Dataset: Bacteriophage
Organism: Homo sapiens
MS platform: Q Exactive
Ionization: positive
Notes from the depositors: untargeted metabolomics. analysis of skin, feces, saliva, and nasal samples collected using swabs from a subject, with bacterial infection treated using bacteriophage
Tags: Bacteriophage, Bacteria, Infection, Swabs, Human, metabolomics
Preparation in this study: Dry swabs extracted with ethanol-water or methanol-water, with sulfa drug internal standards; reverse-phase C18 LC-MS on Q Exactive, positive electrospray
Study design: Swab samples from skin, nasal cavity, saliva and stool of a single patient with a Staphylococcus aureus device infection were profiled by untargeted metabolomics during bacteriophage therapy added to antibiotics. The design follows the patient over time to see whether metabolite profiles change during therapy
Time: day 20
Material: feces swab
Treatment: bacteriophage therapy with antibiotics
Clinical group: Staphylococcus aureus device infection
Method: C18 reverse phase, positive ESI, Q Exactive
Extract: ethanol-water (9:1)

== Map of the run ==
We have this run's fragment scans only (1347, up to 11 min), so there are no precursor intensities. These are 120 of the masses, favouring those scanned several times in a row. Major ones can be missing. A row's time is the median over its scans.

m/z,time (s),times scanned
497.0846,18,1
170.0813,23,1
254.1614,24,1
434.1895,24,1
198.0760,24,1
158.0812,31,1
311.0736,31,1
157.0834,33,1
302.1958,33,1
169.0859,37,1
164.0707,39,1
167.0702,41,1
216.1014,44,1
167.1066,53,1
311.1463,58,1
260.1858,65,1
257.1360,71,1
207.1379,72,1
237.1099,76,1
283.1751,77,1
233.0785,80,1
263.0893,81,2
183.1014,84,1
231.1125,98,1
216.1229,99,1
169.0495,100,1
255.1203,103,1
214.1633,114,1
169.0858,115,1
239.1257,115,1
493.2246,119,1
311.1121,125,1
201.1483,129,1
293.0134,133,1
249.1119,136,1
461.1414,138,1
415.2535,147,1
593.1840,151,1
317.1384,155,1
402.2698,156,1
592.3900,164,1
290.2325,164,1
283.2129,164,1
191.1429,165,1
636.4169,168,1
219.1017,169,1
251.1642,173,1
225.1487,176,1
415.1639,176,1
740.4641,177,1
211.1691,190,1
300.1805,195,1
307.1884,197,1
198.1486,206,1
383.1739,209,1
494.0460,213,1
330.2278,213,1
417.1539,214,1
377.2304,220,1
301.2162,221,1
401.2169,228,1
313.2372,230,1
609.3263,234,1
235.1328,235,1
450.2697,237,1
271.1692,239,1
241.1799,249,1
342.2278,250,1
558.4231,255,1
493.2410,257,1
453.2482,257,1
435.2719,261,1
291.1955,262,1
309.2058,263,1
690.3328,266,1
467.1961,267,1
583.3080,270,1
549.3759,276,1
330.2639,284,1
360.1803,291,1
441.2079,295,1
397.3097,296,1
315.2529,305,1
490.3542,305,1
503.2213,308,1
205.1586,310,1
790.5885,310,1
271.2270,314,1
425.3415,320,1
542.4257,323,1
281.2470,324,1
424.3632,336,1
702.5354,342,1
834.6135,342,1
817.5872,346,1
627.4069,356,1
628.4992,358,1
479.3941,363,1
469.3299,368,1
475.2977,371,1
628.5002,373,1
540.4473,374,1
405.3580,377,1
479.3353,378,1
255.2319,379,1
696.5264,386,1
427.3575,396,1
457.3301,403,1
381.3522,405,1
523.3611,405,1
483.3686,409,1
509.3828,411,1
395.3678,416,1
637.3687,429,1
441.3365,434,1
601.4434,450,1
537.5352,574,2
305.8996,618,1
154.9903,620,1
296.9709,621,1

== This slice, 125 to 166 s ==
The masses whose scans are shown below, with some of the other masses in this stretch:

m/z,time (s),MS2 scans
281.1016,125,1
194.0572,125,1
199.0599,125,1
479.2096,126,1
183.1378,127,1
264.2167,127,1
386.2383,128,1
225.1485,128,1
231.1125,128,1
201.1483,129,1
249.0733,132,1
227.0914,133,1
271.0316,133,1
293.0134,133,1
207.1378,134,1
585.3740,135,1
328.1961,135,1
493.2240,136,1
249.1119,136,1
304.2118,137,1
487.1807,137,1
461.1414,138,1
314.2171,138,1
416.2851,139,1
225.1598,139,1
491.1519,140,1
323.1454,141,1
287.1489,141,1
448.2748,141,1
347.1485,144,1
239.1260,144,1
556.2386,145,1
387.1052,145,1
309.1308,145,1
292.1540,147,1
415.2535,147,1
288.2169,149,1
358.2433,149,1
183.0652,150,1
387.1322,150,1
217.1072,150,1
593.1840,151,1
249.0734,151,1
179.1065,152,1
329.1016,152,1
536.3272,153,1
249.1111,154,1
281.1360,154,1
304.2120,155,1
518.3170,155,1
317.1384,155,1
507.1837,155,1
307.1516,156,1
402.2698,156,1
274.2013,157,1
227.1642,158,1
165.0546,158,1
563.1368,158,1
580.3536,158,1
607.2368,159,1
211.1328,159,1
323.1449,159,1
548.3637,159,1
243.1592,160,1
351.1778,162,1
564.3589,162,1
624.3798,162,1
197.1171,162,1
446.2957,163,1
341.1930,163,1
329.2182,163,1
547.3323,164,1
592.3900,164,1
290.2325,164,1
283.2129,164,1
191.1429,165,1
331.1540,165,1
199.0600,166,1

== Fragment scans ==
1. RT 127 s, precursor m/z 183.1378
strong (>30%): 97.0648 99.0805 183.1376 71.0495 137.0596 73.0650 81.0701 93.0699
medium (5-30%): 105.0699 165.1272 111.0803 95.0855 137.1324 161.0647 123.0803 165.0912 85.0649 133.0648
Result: Fragments: 99.0805 C6H11O+, 97.0648 C6H9O+. Composition C11H19O2+; not identified further. Estimated probability 0.99.

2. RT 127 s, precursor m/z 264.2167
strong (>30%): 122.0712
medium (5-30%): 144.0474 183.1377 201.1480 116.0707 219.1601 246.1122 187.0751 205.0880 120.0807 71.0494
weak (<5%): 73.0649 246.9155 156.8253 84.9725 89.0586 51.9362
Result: Small ions: 122.0712 C6H8N3+.

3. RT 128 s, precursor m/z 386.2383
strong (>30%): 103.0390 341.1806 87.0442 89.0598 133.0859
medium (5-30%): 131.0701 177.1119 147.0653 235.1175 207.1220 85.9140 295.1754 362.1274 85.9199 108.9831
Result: Assigned product ions: 341.1806 C14H29O9+, 103.0390 C4H7O3+, 87.0442 C4H7O2+. C16H36NO9+; most likely C16H32O9 as [M+NH4]+. No structure assigned. Estimated probability 0.95.
Structure candidates for C16H32O9 [M+NH4]+, most likely first:
- CCOC(=O)COCCOCCOCCOCCOCCOCCO: 14%
- not listed: 86%

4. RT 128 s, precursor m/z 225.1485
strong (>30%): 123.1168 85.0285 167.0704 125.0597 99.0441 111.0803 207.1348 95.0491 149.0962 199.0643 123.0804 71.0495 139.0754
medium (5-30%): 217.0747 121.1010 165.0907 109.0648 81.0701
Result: Fragment formulas: 167.0704 C9H11O3+, 125.0597 C7H9O2+, 123.1168 C9H15+, 85.0285 C4H5O2+. Composition C13H21O3+; not identified further. Estimated probability 1.00.

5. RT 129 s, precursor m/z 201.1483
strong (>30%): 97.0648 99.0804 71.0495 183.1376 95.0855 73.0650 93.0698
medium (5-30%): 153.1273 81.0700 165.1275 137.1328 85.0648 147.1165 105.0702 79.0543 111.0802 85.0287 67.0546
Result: Fragments: 183.1376 C11H19O2+, 99.0804 C6H11O+, 97.0648 C6H9O+, 95.0855 C7H11+, 73.0650 C4H9O+, 71.0495 C4H7O+. C11H21O3+; most likely C11H20O3 as [M+H]+. No structure assigned. Estimated probability 0.88.

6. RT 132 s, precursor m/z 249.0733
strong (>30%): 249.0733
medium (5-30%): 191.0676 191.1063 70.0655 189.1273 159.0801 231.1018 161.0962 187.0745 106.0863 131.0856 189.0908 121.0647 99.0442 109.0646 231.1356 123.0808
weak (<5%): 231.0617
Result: Precursor loses H2O to 231.0617. Small ions: 121.0647 C8H9O+, 109.0646 C7H9O+, 106.0863 C4H12NO2+, 99.0442 C5H7O2+, 70.0655 C4H8N+. Possible markers: 70.0655 (proline immonium).

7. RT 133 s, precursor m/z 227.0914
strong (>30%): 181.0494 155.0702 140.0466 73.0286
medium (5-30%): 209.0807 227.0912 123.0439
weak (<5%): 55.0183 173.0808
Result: Precursor loses H2O to 209.0807, C2H6O to 181.0494. Fragment formulas: 209.0807 C11H13O4+, 181.0494 C9H9O4+, 155.0702 C8H11O3+, 73.0286 C3H5O2+. Likely COc1cc(C(=O)CCO)cc(OC)c1O (C11H14O5, [M+H]+). Estimated probability 0.73. Likely class: Organooxygen compounds.
Structure candidates for C11H14O5 [M+H]+, most likely first:
- COc1cc(C(=O)CCO)cc(OC)c1O: 73%
- not listed: 27%

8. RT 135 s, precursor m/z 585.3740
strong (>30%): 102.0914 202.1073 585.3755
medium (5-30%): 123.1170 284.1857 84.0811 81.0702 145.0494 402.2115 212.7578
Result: Assigned product ions: 202.1073 C9H16NO4+, 123.1170 C9H15+, 102.0914 C5H12NO+. Ion formula probably C30H53N2O9+. Estimated probability 0.69.
Structure candidates for C30H52N2O9 [M+H]+, most likely first:
- CC1(C)CC(OC(=O)CCC(=O)OC2CC(C)(C)N(CCOC(=O)CCC(=O)O)C(C)(C)C2)CC(C)(C)N1CCO (in silico): 10%
- not listed: 90%

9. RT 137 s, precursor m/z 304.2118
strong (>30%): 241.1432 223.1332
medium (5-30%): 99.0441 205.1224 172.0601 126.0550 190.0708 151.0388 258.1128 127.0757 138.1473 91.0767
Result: Assigned product ions: 241.1432 C13H21O4+, 223.1332 C13H19O3+, 205.1224 C13H17O2+, 99.0441 C5H7O2+. Ion formula probably C15H30NO5+. Estimated probability 0.86.
Structure candidates for C15H26O5 [M+NH4]+, most likely first:
- CCOC1OC(C(=O)O)=CC(C(C)(C)C)C1CCCO: 13%
- diethyl 3-oxoundecanedioate, CCOC(=O)CCCCCCCC(=O)CC(=O)OCC: 10%
- not listed: 77%

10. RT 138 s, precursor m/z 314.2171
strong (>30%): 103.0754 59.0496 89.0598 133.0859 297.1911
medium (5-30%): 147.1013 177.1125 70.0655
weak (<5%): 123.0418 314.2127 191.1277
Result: Precursor loses NH3 to 297.1911. Fragment formulas: 297.1911 C13H29O7+, 147.1013 C7H15O3+, 133.0859 C6H13O3+, 103.0754 C5H11O2+, 89.0598 C4H9O2+, 59.0496 C3H7O+. Likely hexaethylene glycol monomethyl ether, COCCOCCOCCOCCOCCOCCO (C13H28O7, [M+NH4]+). Estimated probability 0.78. Likely class: Organooxygen compounds.
Structure candidates for C13H28O7 [M+NH4]+, most likely first:
- hexaethylene glycol monomethyl ether, COCCOCCOCCOCCOCCOCCO: 78%
- not listed: 22%

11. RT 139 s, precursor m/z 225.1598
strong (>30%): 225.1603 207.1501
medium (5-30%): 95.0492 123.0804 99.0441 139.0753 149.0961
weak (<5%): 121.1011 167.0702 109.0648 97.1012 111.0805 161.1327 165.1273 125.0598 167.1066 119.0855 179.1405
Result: Fragments: 207.1501 C12H19N2O+, 149.0961 C10H13O+, 139.0753 C8H11O2+, 123.0804 C8H11O+, 99.0441 C5H7O2+, 95.0492 C6H7O+. C12H21N2O2+; most likely C12H20N2O2 as [M+H]+. No structure assigned. Estimated probability 0.99.

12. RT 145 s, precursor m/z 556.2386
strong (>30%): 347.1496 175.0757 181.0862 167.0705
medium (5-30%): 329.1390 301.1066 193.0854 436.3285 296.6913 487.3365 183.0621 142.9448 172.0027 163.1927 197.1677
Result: Fragments: 347.1496 C19H23O6+, 181.0862 C10H13O3+, 175.0757 C11H11O2+, 167.0705 C9H11O3+. C26H38NO12+; most likely C26H34O12 as [M+NH4]+. No structure assigned. Estimated probability 0.92. Likely class: 2-arylbenzofuran flavonoids.

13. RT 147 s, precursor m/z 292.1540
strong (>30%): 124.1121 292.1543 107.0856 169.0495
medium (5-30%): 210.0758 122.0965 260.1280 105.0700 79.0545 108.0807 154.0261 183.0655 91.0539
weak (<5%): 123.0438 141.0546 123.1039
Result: Assigned product ions: 169.0495 C8H9O4+, 124.1121 C8H14N+, 107.0856 C8H11+. Composition C16H22NO4+; not identified further. Estimated probability 0.99.

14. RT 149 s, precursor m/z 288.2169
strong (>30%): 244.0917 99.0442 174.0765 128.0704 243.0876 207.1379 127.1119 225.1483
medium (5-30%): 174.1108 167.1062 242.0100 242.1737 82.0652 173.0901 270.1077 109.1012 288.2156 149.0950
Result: Assigned ions: 207.1379 C13H19O2+, 174.0765 C7H12NO4+, 128.0704 C6H10NO2+, 99.0442 C5H7O2+. Ion formula probably C15H30NO4+.

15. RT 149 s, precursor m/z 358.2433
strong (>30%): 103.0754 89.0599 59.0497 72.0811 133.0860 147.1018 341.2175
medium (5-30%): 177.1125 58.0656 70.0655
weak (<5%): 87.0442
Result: Assigned product ions: 103.0754 C5H11O2+, 89.0599 C4H9O2+, 59.0497 C3H7O+. Composition C15H36NO8+; not identified further. Estimated probability 1.00. Likely class: Organooxygen compounds.

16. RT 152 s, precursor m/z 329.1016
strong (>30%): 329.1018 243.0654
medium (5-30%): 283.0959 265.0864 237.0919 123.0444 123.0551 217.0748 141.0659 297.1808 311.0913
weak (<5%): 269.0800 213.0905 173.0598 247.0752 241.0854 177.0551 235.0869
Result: Fragment formulas: 283.0959 C17H15O4+, 265.0864 C17H13O3+, 243.0654 C14H11O4+, 237.0919 C16H13O2+. C18H17O6+; most likely C18H16O6 as [M+H]+. No structure assigned. Estimated probability 0.80.

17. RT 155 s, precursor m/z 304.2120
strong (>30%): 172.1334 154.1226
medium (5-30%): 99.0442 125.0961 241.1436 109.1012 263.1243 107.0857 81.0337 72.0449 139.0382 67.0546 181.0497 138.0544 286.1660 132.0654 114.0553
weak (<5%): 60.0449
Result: A weak lead: CAR 8:0;O, C15H29NO5, [M+H]+. A better scan would help confirm this. Estimated probability 0.68.

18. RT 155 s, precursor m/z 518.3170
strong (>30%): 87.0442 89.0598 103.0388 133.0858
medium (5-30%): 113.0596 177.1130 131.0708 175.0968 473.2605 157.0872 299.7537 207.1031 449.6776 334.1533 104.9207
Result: Peaks explained: 133.0858 C6H13O3+, 103.0388 C4H7O3+, 89.0598 C4H9O2+, 87.0442 C4H7O2+. C22H48NO12+; most likely C22H44O12 as [M+NH4]+. No structure assigned. Estimated probability 0.90. Likely class: Carboxylic acids and derivatives.
Structure candidates for C22H44O12 [M+NH4]+, most likely first:
- CCOC(=O)COCCOCCOCCOCCOCCOCCOCCOCCOCCO (in silico): 20%
- COC(=O)CCOCCOCCOCCOCCOCCOCCOCCOCCOCCO: 3%
- not listed: 77%

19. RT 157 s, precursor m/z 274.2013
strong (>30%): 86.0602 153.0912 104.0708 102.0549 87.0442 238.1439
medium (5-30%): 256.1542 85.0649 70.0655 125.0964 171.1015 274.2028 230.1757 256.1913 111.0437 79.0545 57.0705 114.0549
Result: Peaks explained: 104.0708 C4H10NO2+, 86.0602 C4H8NO+. C14H28NO4+; most likely C14H27NO4 as [M+H]+. No structure assigned. Estimated probability 0.82.

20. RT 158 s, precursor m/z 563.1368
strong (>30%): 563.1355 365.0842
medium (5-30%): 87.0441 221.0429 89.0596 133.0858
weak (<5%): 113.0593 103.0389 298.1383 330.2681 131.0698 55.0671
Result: Peaks explained: 365.0842 C15H18NaO9+, 221.0429 C9H10NaO5+, 89.0596 C4H9O2+, 87.0441 C4H7O2+. Tentatively COc1cc(C(=O)OCC2OC(Oc3c(OC)cc(C(=O)O)cc3OC)C(O)C(O)C2O)cc(OC)c1O or a related isomer (C24H28O14, [M+Na]+). Estimated probability 0.58. Likely class: Tannins.

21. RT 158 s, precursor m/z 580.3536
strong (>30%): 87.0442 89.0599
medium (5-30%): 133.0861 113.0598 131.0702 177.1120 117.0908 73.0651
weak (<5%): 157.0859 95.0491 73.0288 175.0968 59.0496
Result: Fragments: 133.0861 C6H13O3+, 113.0598 C6H9O2+, 89.0599 C4H9O2+, 87.0442 C4H7O2+. Ion formula probably C24H54NO14+. Estimated probability 0.66. Likely class: Organooxygen compounds.
Structure candidates for C24H50O14 [M+NH4]+, most likely first:
- OCCOCCOCCOCCOCCOCCOCCOCCOCCOCCOCCOCCOO: 20%
- OCCOCCOCCOCCOCCOCCOOCCOCCOCCOCCOCCOCCO: 4%
- not listed: 76%

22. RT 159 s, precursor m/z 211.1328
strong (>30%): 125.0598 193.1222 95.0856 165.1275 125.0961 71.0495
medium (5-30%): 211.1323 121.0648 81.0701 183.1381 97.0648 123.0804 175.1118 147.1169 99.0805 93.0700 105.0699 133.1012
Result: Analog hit: 5-(6-Methyl-6-hydroxyheptyl)furan-2(5H)-one | CC(C)(O)CCCCCC1C=CC(=O)O1 | [M+H-H2O]+ | delta +15.9949 | +O. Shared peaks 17, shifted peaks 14. That gives C12H19O3+. The scaffold is a hypothesis.

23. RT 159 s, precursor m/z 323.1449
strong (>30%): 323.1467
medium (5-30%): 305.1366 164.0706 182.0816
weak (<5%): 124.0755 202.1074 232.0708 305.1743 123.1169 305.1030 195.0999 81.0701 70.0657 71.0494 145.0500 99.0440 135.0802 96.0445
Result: Small ions: 124.0755 C7H10NO+, 123.1169 C9H15+, 81.0701 C6H9+, 71.0494 C4H7O+, 70.0657 C4H8N+.

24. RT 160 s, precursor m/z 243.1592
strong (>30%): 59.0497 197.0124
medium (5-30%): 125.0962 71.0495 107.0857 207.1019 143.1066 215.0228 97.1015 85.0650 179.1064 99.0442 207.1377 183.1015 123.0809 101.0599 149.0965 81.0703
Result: Precursor loses C6H10O4 to 97.1015. Ion formula probably C13H23O4+. Estimated probability 0.78.

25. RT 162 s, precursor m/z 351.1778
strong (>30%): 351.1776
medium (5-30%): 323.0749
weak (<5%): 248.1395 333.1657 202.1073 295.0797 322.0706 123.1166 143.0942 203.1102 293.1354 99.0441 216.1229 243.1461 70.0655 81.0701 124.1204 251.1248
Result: Ion formula probably C17H28NaO6+. A better scan would help confirm this.

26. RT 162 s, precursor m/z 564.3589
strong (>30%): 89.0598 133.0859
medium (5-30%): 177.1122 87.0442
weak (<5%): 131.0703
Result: Assigned product ions: 177.1122 C8H17O4+, 133.0859 C6H13O3+, 89.0598 C4H9O2+, 87.0442 C4H7O2+. Neutral formula C24H50O13 ([M+NH4]+); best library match dodecaethylene glycol, SMILES OCCOCCOCCOCCOCCOCCOCCOCCOCCOCCOCCOCCO. Belongs to Organooxygen compounds.

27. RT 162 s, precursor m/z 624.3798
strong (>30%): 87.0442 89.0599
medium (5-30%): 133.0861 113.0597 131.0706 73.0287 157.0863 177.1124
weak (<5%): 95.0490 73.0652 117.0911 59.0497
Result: Small ions: 133.0861 C6H13O3+, 131.0706 C6H11O3+, 113.0597 C6H9O2+, 89.0599 C4H9O2+, 87.0442 C4H7O2+. Possible markers: 133.0861 (polyethylene glycol unit), 89.0599 (polyethylene glycol unit).

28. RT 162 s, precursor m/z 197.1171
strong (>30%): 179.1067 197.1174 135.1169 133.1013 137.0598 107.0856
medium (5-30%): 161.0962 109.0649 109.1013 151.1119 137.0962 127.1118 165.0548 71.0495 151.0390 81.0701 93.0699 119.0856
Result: Precursor loses H2O to 179.1067, 2 H2O to 161.0962, CH2O2 to 151.1119, CH2O2 + H2O to 133.1013. Likely Loliolide, CC1(C)CC(O)CC2(C)OC(=O)C=C12 (C11H16O3, [M+H]+). Estimated probability 0.82. Likely class: Benzofurans.
Structure candidates for C11H16O3 [M+H]+, most likely first:
- Loliolide, CC1(C)CC(O)CC2(C)OC(=O)C=C12: 82%
- not listed: 18%

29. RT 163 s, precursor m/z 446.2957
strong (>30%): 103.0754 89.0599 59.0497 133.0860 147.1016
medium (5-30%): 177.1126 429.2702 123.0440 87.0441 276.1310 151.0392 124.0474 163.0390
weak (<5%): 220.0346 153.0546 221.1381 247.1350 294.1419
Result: Precursor loses NH3 to 429.2702. Assigned product ions: 177.1126 C8H17O4+, 147.1016 C7H15O3+, 133.0860 C6H13O3+, 103.0754 C5H11O2+, 89.0599 C4H9O2+, 59.0497 C3H7O+. Likely nonaethylene glycol monomethyl ether, COCCOCCOCCOCCOCCOCCOCCOCCOCCO (C19H40O10, [M+NH4]+). Estimated probability 0.74. Likely class: Organooxygen compounds.
Structure candidates for C19H40O10 [M+NH4]+, most likely first:
- nonaethylene glycol monomethyl ether, COCCOCCOCCOCCOCCOCCOCCOCCOCCO: 74%
- not listed: 26%

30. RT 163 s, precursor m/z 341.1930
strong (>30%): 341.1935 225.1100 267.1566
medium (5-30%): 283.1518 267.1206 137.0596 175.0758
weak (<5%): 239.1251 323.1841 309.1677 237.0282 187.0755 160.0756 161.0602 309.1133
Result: C16H30NaO6+; most likely C16H30O6 as [M+Na]+. No structure assigned. Estimated probability 0.78.

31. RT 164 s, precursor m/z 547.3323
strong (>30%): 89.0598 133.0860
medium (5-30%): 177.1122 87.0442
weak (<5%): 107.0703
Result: Appears at about the same time as scan 26, and the two masses fit one molecule, C24H50O13, as [M+NH4]+ there and [M+H]+ here. Peaks explained: 177.1122 C8H17O4+, 133.0860 C6H13O3+, 89.0598 C4H9O2+, 87.0442 C4H7O2+. Tentatively dodecaethylene glycol, OCCOCCOCCOCCOCCOCCOCCOCCOCCOCCOCCOCCO (C24H50O13, [M+H]+). Estimated probability 0.60. Likely class: Organooxygen compounds.
Structure candidates for C24H50O13 [M+H]+, most likely first:
- dodecaethylene glycol, OCCOCCOCCOCCOCCOCCOCCOCCOCCOCCOCCOCCO: 60%
- not listed: 40%

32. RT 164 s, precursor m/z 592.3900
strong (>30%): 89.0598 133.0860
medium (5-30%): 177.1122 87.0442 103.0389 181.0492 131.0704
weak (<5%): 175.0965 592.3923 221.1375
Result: Assigned ions: 133.0860 C6H13O3+, 89.0598 C4H9O2+. C26H58NO13+; most likely C26H54O13 as [M+NH4]+. No structure assigned. Estimated probability 0.76. Likely class: Organooxygen compounds.
Structure candidates for C26H54O13 [M+NH4]+, most likely first:
- CCOCCOCCOCCOCCOCCOCCOCCOCCOCCOCCOCCOCCO: 43%
- OCCOCCOCCOCCOCCOCCCCOCCOCCOCCOCCOCCOCCO: 5%
- not listed: 52%

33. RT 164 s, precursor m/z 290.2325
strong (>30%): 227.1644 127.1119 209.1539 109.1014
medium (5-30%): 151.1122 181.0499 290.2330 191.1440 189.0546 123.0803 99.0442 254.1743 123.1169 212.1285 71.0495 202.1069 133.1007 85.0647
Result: Assigned product ions: 227.1644 C13H23O3+, 127.1119 C8H15O+. C15H32NO4+; most likely C15H28O4 as [M+NH4]+. No structure assigned. Estimated probability 0.82.

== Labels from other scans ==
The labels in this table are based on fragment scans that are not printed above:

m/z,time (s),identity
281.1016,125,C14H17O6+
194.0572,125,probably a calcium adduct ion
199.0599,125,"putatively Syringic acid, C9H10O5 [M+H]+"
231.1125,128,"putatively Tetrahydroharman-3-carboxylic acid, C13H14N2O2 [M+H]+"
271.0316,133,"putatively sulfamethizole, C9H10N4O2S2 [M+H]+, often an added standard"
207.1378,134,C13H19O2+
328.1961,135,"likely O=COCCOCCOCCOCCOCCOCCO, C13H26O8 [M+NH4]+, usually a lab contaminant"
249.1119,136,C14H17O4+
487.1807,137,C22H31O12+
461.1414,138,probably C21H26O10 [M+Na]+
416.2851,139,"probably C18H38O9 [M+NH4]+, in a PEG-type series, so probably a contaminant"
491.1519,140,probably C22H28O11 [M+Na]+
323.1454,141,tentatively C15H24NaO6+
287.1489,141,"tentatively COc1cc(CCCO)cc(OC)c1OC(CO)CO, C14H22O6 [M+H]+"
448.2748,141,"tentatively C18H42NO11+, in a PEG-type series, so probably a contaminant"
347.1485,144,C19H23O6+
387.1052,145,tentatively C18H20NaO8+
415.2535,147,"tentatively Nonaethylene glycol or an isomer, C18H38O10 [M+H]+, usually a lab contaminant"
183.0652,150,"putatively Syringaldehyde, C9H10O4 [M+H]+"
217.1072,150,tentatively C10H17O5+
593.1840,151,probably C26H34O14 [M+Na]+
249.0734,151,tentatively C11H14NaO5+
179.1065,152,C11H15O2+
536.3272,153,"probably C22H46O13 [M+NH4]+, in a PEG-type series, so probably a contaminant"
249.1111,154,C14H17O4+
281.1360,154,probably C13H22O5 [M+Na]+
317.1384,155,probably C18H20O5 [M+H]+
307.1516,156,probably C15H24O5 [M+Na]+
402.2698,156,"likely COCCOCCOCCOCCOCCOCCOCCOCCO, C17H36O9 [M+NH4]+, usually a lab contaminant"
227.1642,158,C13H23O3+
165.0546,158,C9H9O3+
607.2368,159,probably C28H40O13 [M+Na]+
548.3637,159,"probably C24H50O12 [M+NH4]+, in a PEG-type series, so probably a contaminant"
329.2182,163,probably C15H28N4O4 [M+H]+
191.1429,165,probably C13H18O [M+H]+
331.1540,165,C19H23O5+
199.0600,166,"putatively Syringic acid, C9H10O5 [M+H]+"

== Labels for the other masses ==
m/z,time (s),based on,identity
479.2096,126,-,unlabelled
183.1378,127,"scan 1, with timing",probably [M+H-H2O]+ of the molecule that gives 201.1483 (C11H20O3)
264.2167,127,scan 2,unlabelled
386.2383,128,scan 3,probably C16H32O9 [M+NH4]+
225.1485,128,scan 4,C13H21O3+
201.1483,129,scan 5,probably C11H20O3 [M+H]+
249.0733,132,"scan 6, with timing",probably [M+Na]+ of the molecule that gives 227.0914 (likely COc1cc(C(=O)CCO)cc(OC)c1O)
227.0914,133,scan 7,"likely COc1cc(C(=O)CCO)cc(OC)c1O, C11H14O5 [M+H]+"
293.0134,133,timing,"probably [M+Na]+ of the molecule that gives 271.0316 (putatively sulfamethizole), often an added standard"
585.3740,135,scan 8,tentatively C30H53N2O9+
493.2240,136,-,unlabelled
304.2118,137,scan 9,tentatively C15H30NO5+
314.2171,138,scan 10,"likely hexaethylene glycol monomethyl ether, C13H28O7 [M+NH4]+, usually a lab contaminant"
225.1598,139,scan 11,probably C12H20N2O2 [M+H]+
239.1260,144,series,"probably a PEG-type polymer or detergent, one of a series with steps of C2H4O"
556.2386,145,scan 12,probably C26H34O12 [M+NH4]+
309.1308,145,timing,probably [M+Na]+ of the molecule that gives 287.1489 (tentatively COc1cc(CCCO)cc(OC)c1OC(CO)CO)
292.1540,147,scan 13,C16H22NO4+
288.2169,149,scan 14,tentatively C15H30NO4+
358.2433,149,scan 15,C15H36NO8+
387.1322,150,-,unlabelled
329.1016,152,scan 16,probably C18H16O6 [M+H]+
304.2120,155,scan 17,"tentatively CAR 8:0;O, C15H29NO5 [M+H]+"
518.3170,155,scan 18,probably C22H44O12 [M+NH4]+
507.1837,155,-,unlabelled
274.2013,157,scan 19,probably C14H27NO4 [M+H]+
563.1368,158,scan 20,"tentatively COc1cc(C(=O)OCC2OC(Oc3c(OC)cc(C(=O)O)cc3OC)C(O)C(O)C2O)cc(OC)c1O or an isomer, C24H28O14 [M+Na]+"
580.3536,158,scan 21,"tentatively C24H54NO14+, in a PEG-type series, so probably a contaminant"
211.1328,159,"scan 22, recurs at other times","C12H19O3+ (perhaps background, or a peak's tail)"
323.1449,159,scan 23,unlabelled
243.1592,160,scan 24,tentatively C13H23O4+
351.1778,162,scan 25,tentatively C17H28NaO6+
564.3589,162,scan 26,"putatively dodecaethylene glycol, C24H50O13 [M+NH4]+, usually a lab contaminant"
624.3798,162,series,"probably a PEG-type polymer or detergent, one of a series with steps of C2H4O"
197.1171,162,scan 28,"likely Loliolide, C11H16O3 [M+H]+"
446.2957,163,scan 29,"likely nonaethylene glycol monomethyl ether, C19H40O10 [M+NH4]+, usually a lab contaminant"
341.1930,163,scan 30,probably C16H30O6 [M+Na]+
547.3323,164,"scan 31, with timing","probably [M+H]+ of the molecule that gives 564.3589 (putatively dodecaethylene glycol), usually a lab contaminant"
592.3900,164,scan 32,"probably C26H54O13 [M+NH4]+, in a PEG-type series, so probably a contaminant"
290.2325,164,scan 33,probably C15H28O4 [M+NH4]+
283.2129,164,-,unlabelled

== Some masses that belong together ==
- At 129 s, 2 masses probably come from one molecule, C11H20O3: 201.1483 [M+H]+ and 183.1378 [M+H-H2O]+.
- At 133 s, 2 masses probably come from one molecule, likely COc1cc(C(=O)CCO)cc(OC)c1O (C11H14O5): 227.0914 [M+H]+ and 249.0733 [M+Na]+.
- At 133 s, 2 masses probably come from one molecule, putatively sulfamethizole (C9H10N4O2S2), often an added standard: 271.0316 [M+H]+ and 293.0134 [M+Na]+.
- At 141 s, 2 masses probably come from one molecule, tentatively COc1cc(CCCO)cc(OC)c1OC(CO)CO (C14H22O6): 287.1489 [M+H]+ and 309.1308 [M+Na]+.
- At 162 s, 2 masses probably come from one molecule, putatively dodecaethylene glycol (C24H50O13), usually a lab contaminant: 564.3589 [M+NH4]+ and 547.3323 [M+H]+.